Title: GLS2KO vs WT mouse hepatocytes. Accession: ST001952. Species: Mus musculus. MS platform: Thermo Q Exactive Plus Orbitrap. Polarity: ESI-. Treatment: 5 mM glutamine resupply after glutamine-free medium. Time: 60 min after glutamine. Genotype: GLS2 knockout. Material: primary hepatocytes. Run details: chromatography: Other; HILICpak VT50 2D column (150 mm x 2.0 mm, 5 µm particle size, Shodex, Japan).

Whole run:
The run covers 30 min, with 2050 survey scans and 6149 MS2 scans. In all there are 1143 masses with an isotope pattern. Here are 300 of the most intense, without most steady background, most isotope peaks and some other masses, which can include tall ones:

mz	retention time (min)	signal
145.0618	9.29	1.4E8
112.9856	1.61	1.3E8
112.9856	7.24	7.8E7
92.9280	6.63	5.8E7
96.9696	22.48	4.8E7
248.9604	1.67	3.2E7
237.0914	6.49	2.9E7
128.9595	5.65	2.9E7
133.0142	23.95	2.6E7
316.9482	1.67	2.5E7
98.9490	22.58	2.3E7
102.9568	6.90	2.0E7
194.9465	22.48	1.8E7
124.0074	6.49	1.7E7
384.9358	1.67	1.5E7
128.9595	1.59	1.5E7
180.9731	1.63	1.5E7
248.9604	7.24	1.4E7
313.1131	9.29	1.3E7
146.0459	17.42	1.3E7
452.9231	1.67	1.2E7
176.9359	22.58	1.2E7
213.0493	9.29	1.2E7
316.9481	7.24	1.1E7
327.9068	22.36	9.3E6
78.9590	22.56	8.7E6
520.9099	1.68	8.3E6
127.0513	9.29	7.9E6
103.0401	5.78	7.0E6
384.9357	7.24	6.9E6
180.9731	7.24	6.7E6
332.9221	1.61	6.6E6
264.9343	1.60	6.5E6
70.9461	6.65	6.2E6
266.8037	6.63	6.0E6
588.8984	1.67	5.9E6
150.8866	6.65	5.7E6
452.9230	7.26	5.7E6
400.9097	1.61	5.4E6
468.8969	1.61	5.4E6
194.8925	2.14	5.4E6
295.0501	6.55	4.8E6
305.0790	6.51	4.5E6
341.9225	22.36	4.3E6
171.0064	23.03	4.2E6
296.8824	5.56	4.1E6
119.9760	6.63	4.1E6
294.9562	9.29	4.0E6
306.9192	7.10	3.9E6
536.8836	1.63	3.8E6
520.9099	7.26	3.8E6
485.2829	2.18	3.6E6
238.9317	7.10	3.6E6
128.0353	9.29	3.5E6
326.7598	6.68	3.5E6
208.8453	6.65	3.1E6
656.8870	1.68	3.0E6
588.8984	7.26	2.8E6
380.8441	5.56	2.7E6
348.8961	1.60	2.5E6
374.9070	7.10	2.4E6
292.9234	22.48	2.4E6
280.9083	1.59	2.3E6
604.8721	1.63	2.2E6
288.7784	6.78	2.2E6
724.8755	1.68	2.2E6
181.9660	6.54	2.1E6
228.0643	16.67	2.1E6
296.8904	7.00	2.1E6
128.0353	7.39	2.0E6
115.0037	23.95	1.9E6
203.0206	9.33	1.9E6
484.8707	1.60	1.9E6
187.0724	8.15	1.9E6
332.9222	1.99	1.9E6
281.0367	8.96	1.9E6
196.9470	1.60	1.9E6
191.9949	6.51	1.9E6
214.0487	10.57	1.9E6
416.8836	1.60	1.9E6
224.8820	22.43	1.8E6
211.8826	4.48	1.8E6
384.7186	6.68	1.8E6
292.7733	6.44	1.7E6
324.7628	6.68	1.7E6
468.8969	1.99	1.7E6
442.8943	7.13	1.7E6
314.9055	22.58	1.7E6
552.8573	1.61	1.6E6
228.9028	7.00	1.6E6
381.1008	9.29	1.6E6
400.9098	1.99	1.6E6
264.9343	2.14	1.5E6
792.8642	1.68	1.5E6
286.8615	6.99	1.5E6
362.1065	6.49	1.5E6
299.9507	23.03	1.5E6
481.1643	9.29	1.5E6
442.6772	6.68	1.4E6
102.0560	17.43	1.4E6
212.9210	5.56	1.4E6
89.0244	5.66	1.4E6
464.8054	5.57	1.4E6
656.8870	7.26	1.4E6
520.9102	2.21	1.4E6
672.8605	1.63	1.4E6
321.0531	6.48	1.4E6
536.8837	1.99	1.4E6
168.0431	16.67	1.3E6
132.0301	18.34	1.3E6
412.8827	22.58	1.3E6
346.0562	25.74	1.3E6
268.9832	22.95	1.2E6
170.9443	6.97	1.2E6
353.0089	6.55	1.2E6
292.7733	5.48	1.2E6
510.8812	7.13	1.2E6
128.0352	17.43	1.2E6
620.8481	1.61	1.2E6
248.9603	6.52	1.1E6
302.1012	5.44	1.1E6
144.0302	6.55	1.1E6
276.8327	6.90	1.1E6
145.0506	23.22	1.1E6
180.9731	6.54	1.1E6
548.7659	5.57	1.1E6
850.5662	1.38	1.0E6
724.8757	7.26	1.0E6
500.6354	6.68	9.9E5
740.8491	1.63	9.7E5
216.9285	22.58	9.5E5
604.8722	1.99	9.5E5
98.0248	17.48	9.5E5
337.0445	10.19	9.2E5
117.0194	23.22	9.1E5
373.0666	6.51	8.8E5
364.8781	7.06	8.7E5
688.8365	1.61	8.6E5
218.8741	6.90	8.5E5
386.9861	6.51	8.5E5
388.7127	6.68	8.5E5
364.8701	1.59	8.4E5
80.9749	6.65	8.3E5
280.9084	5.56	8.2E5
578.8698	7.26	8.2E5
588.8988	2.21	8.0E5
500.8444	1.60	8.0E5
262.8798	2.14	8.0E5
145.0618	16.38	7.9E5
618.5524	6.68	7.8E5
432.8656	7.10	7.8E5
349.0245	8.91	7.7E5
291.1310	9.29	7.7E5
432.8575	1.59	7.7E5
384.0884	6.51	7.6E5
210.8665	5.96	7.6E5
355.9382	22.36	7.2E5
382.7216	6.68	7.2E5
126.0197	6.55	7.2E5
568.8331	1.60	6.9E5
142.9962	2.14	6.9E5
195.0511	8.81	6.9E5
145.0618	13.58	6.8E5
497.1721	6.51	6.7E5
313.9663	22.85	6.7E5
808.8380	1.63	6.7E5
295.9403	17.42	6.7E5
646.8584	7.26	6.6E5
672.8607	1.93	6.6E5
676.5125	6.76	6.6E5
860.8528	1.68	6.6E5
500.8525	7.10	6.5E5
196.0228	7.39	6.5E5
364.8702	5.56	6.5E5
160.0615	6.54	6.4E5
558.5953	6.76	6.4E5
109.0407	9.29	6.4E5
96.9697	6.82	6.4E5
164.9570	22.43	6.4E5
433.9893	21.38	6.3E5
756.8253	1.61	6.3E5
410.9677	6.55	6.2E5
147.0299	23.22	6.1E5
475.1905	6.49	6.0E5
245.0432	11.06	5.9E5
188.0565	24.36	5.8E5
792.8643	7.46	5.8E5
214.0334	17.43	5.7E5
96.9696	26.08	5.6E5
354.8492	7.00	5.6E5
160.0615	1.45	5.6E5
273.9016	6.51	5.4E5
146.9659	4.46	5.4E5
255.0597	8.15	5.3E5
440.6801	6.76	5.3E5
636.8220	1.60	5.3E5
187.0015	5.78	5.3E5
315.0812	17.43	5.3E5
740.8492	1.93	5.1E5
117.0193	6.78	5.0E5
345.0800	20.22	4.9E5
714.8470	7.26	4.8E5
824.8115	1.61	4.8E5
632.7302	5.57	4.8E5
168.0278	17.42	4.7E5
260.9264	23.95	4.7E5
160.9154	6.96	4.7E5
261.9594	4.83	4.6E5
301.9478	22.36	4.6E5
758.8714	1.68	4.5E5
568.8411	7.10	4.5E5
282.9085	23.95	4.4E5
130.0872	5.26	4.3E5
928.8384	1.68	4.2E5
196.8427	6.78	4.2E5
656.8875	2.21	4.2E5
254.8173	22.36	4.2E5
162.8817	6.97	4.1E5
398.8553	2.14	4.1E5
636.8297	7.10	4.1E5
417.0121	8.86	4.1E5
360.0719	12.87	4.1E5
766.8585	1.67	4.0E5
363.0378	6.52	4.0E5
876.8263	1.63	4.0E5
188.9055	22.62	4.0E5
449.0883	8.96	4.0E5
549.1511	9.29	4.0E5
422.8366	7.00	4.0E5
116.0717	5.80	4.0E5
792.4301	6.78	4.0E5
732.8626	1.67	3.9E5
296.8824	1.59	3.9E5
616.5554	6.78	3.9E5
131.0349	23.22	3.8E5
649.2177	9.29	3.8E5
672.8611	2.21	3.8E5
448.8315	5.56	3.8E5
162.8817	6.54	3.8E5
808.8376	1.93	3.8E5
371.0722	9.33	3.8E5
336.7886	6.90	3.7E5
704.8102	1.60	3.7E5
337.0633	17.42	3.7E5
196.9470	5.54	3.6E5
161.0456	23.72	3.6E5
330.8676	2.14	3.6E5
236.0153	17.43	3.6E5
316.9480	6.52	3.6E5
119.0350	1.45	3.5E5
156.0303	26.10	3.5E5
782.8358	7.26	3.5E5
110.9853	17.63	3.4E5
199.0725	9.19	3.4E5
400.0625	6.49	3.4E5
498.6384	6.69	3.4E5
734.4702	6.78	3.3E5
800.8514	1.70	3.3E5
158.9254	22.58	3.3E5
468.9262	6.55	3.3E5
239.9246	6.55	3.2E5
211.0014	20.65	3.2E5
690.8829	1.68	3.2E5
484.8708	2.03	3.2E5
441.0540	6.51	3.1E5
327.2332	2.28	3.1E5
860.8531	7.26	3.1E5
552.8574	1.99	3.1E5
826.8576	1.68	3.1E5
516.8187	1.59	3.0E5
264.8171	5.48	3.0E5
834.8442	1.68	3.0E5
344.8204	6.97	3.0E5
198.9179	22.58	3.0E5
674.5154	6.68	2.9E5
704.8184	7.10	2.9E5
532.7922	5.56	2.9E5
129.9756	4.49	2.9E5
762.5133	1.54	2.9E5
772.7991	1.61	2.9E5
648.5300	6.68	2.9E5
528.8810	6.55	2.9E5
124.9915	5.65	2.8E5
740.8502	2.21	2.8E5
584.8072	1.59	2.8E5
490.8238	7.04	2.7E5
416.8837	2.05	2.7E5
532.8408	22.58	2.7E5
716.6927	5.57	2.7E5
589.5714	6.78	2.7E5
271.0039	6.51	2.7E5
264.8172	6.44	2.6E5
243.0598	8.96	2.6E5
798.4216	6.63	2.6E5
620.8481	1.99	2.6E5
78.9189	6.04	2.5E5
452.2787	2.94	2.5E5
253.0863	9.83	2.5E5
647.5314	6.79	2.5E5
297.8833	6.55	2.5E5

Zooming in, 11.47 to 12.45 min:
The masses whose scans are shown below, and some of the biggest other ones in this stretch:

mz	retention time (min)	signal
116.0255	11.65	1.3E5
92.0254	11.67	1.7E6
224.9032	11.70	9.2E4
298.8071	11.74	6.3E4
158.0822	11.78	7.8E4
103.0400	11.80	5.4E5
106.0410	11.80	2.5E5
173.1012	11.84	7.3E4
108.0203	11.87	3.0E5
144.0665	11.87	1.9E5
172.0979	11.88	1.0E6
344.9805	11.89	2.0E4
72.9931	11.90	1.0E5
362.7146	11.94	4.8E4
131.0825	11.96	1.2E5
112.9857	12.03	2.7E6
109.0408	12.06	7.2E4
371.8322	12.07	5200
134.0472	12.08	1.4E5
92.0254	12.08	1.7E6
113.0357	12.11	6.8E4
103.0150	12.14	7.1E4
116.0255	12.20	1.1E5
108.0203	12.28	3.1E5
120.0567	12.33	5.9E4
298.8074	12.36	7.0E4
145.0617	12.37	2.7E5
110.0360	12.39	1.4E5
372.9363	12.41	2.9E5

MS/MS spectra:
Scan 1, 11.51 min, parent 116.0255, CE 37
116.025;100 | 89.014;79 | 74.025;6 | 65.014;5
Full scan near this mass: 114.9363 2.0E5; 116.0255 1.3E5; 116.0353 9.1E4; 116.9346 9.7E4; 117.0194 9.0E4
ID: C6H2N3-; most likely C6H3N3 as [M-H]-. No structure assigned. (p = 0.99).
Ranked candidates for C6H3N3 [M-H]-:
  prop-1-ene-1,1,3-tricarbonitrile, N#CCC=C(C#N)C#N, p=11%
  1H-pyrrole-3,4-dicarbonitrile, N#Cc1c[nH]cc1C#N, p=4%
  1H-pyrrole-2,3-dicarbonitrile, N#Cc1cc[nH]c1C#N, p=3%
  something else, p=82%

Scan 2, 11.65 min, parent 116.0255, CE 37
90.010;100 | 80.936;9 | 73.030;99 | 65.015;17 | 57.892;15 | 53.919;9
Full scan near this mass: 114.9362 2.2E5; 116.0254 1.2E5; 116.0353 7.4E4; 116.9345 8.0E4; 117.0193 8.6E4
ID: Tentative composition C6H2N3-.

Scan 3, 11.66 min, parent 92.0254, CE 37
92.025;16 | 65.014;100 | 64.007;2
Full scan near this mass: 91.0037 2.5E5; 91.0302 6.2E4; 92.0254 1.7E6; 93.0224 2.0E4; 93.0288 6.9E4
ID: The ion is C4H2N3-. Possibly formed in the source. (p = 1.00).
Peak assignments:
  m/z 65.014 C3HN2- (HCN lost)
  m/z 92.025 precursor

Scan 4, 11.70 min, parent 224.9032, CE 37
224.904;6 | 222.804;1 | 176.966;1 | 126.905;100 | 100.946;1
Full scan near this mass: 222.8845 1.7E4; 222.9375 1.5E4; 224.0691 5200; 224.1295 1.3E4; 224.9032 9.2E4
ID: Reads as inorganic or metal-containing ion. (p = 0.65)

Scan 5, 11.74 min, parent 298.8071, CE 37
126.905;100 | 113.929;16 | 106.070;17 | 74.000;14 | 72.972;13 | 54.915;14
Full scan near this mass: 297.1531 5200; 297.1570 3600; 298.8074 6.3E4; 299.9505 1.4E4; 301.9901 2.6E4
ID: Reads as inorganic or metal-containing ion. (p = 0.65)

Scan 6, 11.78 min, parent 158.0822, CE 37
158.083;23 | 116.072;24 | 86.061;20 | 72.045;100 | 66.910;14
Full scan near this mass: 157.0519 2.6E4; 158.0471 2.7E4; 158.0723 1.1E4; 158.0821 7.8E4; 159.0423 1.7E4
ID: C7H12NO3-; most likely C7H13NO3 as [M-H]-. No structure assigned. (p = 0.98).
Peak assignments:
  m/z 72.045 C3H6NO- (C4H6O2 lost)
  m/z 86.061 C4H8NO- (C3H4O2 lost)
  m/z 116.072 C5H10NO2- (C2H2O lost)
  m/z 158.083 precursor

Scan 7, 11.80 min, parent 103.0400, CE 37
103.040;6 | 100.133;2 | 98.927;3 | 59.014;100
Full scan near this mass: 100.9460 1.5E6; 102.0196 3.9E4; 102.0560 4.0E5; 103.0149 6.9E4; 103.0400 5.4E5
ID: The ion is C4H7O3-. (p = 1.00).
Peak assignments:
  m/z 59.014 C2H3O2- (C2H4O lost)
  m/z 103.040 precursor

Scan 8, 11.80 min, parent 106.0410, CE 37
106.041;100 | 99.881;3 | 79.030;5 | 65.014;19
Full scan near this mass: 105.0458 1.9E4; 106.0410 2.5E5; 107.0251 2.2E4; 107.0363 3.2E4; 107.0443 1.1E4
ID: C5H4N3-; most likely C5H5N3 as [M-H]-. No structure assigned. (p = 0.94).
Peak assignments:
  m/z 65.014 C3HN2- (C2H3N lost)
  m/z 79.030 C4H3N2- (HCN lost)
  m/z 106.041 precursor

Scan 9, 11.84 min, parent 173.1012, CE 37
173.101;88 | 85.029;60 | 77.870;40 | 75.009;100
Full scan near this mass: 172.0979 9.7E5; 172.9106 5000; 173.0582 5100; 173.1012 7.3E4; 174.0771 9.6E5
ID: C8H14NO3-; most likely C8H15NO3 as [M-H]-. No structure assigned. The selected precursor is its M+1 isotope peak. (p = 0.87)

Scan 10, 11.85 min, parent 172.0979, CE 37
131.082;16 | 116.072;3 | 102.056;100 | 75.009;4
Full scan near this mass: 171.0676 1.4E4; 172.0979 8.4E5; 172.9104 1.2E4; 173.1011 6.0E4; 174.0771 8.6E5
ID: C8H14NO3-; most likely C8H15NO3 as [M-H]-. No structure assigned. (p = 0.96). Class: Carboxylic acids and derivatives.
Peak assignments:
  m/z 75.009 C2H3O3- (C6H11N lost)
  m/z 102.056 C4H8NO2- (C4H6O lost)

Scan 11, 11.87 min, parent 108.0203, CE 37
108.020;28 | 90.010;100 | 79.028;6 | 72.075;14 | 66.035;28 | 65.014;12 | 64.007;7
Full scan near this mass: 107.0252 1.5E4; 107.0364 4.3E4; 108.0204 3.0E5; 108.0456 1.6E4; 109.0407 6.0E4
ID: C4H2N3O-; most likely C4H3N3O as [M-H]-. No structure assigned. (p = 0.97).
Peak assignments:
  m/z 65.014 C3HN2- (HNCO lost)
  m/z 90.010 C4N3- (H2O lost)
  m/z 108.020 precursor
Ranked candidates for C4H3N3O [M-H]-:
  2-[amino(hydroxy)methylidene]propanedinitrile, N#CC(C#N)=C(N)O, p=20%
  N#CCC(C#N)=NO (in silico), p=11%
  2-[(hydroxyamino)methylidene]propanedinitrile, N#CC(C#N)=CNO, p=7%
  something else, p=62%

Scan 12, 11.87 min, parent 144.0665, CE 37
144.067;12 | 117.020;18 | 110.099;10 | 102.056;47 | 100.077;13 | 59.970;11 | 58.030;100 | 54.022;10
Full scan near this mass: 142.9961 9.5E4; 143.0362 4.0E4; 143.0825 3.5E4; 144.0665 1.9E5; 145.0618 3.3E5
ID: C6H10NO3-; most likely C6H11NO3 as [M-H]-. No structure assigned. (p = 0.98).
Peak assignments:
  m/z 58.030 C2H4NO- (C4H6O2 lost)
  m/z 100.077 C5H10NO- (CO2 lost)
  m/z 102.056 C4H8NO2- (C2H2O lost)
  m/z 144.067 precursor
Ranked candidates for C6H11NO3 [M-H]-:
  4-acetamidobutanoate, CC(=O)NCCCC(=O)O, p=30%
  3-acetamidobutanoic acid, CC(=O)NC(C)CC(=O)O, p=12%
  2-acetamidobutanoic acid, CCC(NC(C)=O)C(=O)O, p=6%
  something else, p=52%

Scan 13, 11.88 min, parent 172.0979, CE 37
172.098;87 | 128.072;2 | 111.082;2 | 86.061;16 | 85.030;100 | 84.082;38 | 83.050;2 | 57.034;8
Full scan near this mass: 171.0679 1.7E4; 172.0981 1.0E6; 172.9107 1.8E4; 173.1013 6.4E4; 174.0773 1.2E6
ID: C8H14NO3-; most likely C8H15NO3 as [M-H]-. No structure assigned. (p = 0.99).
Peak assignments:
  m/z 57.034 C3H5O- (C5H9NO2 lost)
  m/z 84.082 C5H10N- (C3H4O3 lost)
  m/z 85.030 C4H5O2- (C4H9NO lost)
  m/z 86.061 C4H8NO- (C4H6O2 lost)
  m/z 172.098 precursor
Ranked candidates for C8H15NO3 [M-H]-:
  CC(C)(C(=O)O)N1CCOCC1, p=33%
  something else, p=67%

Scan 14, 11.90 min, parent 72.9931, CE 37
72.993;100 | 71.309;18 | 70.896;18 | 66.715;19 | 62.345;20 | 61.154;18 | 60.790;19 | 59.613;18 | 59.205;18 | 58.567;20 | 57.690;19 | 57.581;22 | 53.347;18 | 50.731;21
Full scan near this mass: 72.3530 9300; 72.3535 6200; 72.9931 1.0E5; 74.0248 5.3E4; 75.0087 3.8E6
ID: The ion is C2HO3-. Some main peaks are unassigned, so the spectrum may be mixed.

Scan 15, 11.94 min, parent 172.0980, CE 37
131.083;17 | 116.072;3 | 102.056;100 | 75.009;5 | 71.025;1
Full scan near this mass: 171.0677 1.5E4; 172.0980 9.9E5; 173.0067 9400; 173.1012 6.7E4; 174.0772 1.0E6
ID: C8H14NO3-; most likely C8H15NO3 as [M-H]-. No structure assigned. (p = 0.97). Class: Carboxylic acids and derivatives.
Peak assignments:
  m/z 75.009 C2H3O3- (C6H11N lost)
  m/z 102.056 C4H8NO2- (C4H6O lost)

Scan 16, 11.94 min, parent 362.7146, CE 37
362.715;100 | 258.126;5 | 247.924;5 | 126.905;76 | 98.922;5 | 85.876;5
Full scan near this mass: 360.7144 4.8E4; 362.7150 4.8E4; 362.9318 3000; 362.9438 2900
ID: Reads as inorganic or metal-containing ion. (p = 0.65)

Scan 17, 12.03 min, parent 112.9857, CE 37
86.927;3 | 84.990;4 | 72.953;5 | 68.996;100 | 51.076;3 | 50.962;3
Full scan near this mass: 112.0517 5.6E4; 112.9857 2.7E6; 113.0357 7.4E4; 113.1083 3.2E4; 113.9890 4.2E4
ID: The ion is C2F3O2-. Possibly formed in the source. (p = 0.99).
Peak assignments:
  m/z 68.996 CF3- (CO2 lost)

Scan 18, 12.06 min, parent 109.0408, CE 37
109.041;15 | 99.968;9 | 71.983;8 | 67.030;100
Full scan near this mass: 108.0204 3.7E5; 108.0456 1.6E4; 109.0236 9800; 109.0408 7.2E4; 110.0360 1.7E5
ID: C5H5N2O-; most likely C5H6N2O as [M-H]-. No structure assigned. (p = 0.98).
Peak assignments:
  m/z 67.030 C3H3N2- (C2H2O lost)
  m/z 109.041 precursor
Ranked candidates for C5H6N2O [M-H]-:
  1-Acetylimidazole, CC(=O)n1ccnc1, p=34%
  something else, p=66%

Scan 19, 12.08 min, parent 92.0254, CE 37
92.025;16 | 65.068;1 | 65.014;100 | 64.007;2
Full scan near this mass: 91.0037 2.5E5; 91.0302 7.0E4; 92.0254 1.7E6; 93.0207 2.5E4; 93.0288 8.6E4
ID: C4H2N3-; most likely C4H3N3 as [M-H]-. No structure assigned. (p = 0.94).
Peak assignments:
  m/z 65.014 C3HN2- (HCN lost)
  m/z 92.025 precursor
Ranked candidates for C4H3N3 [M-H]-:
  2-(aminomethylidene)propanedinitrile, N#CC(C#N)=CN, p=16%
  something else, p=84%

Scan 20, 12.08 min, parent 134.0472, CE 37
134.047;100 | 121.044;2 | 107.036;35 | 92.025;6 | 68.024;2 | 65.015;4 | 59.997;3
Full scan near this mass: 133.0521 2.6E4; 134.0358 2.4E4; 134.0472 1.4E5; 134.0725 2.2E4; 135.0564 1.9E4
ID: The ion is C5H4N5-. (p = 1.00).
Peak assignments:
  m/z 65.015 C3HN2- (C2H3N3 lost)
  m/z 92.025 C4H2N3- (CH2N2 lost)
  m/z 107.036 C4H3N4- (HCN lost)
  m/z 134.047 precursor

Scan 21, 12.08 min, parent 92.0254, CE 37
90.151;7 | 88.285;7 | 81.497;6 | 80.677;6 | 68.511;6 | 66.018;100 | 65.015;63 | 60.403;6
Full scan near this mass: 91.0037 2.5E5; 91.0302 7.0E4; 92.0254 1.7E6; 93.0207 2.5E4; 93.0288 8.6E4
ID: C4H2N3-; most likely C4H3N3 as [M-H]-. No structure assigned. Some main peaks are unassigned, so the spectrum may be mixed.

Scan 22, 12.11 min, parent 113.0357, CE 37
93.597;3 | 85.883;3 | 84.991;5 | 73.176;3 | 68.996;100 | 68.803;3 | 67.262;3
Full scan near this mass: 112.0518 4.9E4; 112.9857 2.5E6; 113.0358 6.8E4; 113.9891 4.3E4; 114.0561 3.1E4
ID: C4H5N2O2-; most likely C4H6N2O2 as [M-H]-. No structure assigned. Some main peaks are unassigned, so the spectrum may be mixed. The spectrum may be mixed.

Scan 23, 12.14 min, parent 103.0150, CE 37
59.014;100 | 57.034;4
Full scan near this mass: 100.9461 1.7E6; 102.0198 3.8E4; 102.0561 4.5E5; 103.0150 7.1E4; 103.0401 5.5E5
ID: C2H3N2O3-; most likely C2H4N2O3 as [M-H]-. No structure assigned. The spectrum may be mixed.

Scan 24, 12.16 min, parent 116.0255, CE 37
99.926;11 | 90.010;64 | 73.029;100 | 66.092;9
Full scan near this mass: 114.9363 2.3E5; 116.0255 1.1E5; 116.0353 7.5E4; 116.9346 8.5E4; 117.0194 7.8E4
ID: The ion is C6H2N3-. A better scan would help confirm this. Some main peaks are unassigned, so the spectrum may be mixed.

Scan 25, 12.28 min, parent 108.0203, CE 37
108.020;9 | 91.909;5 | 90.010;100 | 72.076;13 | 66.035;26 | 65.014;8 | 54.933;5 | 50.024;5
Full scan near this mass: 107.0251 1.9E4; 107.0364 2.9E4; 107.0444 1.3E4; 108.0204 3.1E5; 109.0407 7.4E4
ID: Mass differences fit H2O to 90.010. No confident formula. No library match.

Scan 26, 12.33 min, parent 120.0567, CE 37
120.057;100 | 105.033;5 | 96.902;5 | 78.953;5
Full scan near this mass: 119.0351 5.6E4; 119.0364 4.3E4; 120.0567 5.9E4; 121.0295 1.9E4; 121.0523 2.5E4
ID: Tentative composition C6H6N3-. The spectrum may be mixed.

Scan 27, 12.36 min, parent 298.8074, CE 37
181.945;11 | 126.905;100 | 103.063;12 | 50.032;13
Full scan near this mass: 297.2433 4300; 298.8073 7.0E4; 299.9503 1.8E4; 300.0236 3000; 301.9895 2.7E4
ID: Reads as inorganic or metal-containing ion. (p = 0.65)

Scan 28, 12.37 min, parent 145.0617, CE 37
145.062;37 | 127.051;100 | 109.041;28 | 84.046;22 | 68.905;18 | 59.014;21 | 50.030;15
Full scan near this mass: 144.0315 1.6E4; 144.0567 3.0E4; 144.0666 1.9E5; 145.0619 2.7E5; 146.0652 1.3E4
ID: C5H9N2O3-; most likely C5H10N2O3 as [M-H]-. No structure assigned. (p = 0.82).
Peak assignments:
  m/z 59.014 C2H3O2- (C3H6N2O lost)
  m/z 84.046 C4H6NO- (CH3NO2 lost)
  m/z 109.041 C5H5N2O- (2 H2O lost)
  m/z 127.051 C5H7N2O2- (H2O lost)
  m/z 145.062 precursor

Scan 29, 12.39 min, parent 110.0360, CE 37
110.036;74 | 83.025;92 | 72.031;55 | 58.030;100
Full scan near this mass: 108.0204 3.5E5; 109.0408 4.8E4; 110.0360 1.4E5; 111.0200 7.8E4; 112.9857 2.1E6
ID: C4H4N3O-; most likely C4H5N3O as [M-H]-. No structure assigned.

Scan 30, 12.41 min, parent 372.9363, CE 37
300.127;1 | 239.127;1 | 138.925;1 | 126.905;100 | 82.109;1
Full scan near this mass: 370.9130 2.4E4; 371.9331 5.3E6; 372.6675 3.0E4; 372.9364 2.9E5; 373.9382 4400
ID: Reads as inorganic or metal-containing ion. (p = 0.65)

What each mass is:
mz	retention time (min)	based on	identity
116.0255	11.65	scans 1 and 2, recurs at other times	probably C6H3N3 [M-H]- (perhaps background, or a peak's tail)
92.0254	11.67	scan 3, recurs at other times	C4H2N3- (perhaps background, or a peak's tail)
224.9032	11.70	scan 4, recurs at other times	probably an inorganic or metal-containing ion (perhaps background, or a peak's tail)
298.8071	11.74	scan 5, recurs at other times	probably an inorganic or metal-containing ion (perhaps background, or a peak's tail)
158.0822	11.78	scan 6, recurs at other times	probably C7H13NO3 [M-H]- (perhaps background, or a peak's tail)
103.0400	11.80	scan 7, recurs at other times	C4H7O3- (perhaps background, or a peak's tail)
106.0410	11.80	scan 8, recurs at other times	probably C5H5N3 [M-H]- (perhaps background, or a peak's tail)
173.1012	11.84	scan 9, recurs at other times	perhaps an isotope peak of C8H14NO3- (perhaps background, or a peak's tail)
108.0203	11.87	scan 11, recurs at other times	probably C4H3N3O [M-H]- (perhaps background, or a peak's tail)
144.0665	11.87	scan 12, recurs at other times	probably C6H11NO3 [M-H]- (perhaps background, or a peak's tail)
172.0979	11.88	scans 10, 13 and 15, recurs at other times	probably C8H15NO3 [M-H]- (perhaps background, or a peak's tail)
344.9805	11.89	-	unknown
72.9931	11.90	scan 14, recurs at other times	probably C2HO3- (the spectrum may be mixed) (perhaps background, or a peak's tail)
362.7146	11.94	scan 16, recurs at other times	probably an inorganic or metal-containing ion (perhaps background, or a peak's tail)
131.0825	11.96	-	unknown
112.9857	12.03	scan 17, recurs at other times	C2F3O2- (perhaps background, or a peak's tail)
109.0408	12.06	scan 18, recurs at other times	probably C5H6N2O [M-H]- (perhaps background, or a peak's tail)
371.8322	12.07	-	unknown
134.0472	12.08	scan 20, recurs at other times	C5H4N5- (perhaps background, or a peak's tail)
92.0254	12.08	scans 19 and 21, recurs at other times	probably C4H3N3 [M-H]- (perhaps background, or a peak's tail)
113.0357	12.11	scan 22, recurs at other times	probably C4H6N2O2 [M-H]- (the spectrum may be mixed) (perhaps background, or a peak's tail)
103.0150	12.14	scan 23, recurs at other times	probably C2H4N2O3 [M-H]- (the spectrum may be mixed) (perhaps background, or a peak's tail)
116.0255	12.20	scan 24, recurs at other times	probably C6H2N3- (the spectrum may be mixed) (perhaps background, or a peak's tail)
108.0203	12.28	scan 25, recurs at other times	unknown (perhaps background, or a peak's tail)
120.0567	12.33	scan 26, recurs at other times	tentatively C6H6N3- (the spectrum may be mixed) (perhaps background, or a peak's tail)
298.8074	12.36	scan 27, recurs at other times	probably an inorganic or metal-containing ion (perhaps background, or a peak's tail)
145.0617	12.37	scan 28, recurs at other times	probably C5H10N2O3 [M-H]- (perhaps background, or a peak's tail)
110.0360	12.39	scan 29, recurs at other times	probably C4H5N3O [M-H]- (perhaps background, or a peak's tail)
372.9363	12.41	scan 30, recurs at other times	probably an inorganic or metal-containing ion (perhaps background, or a peak's tail)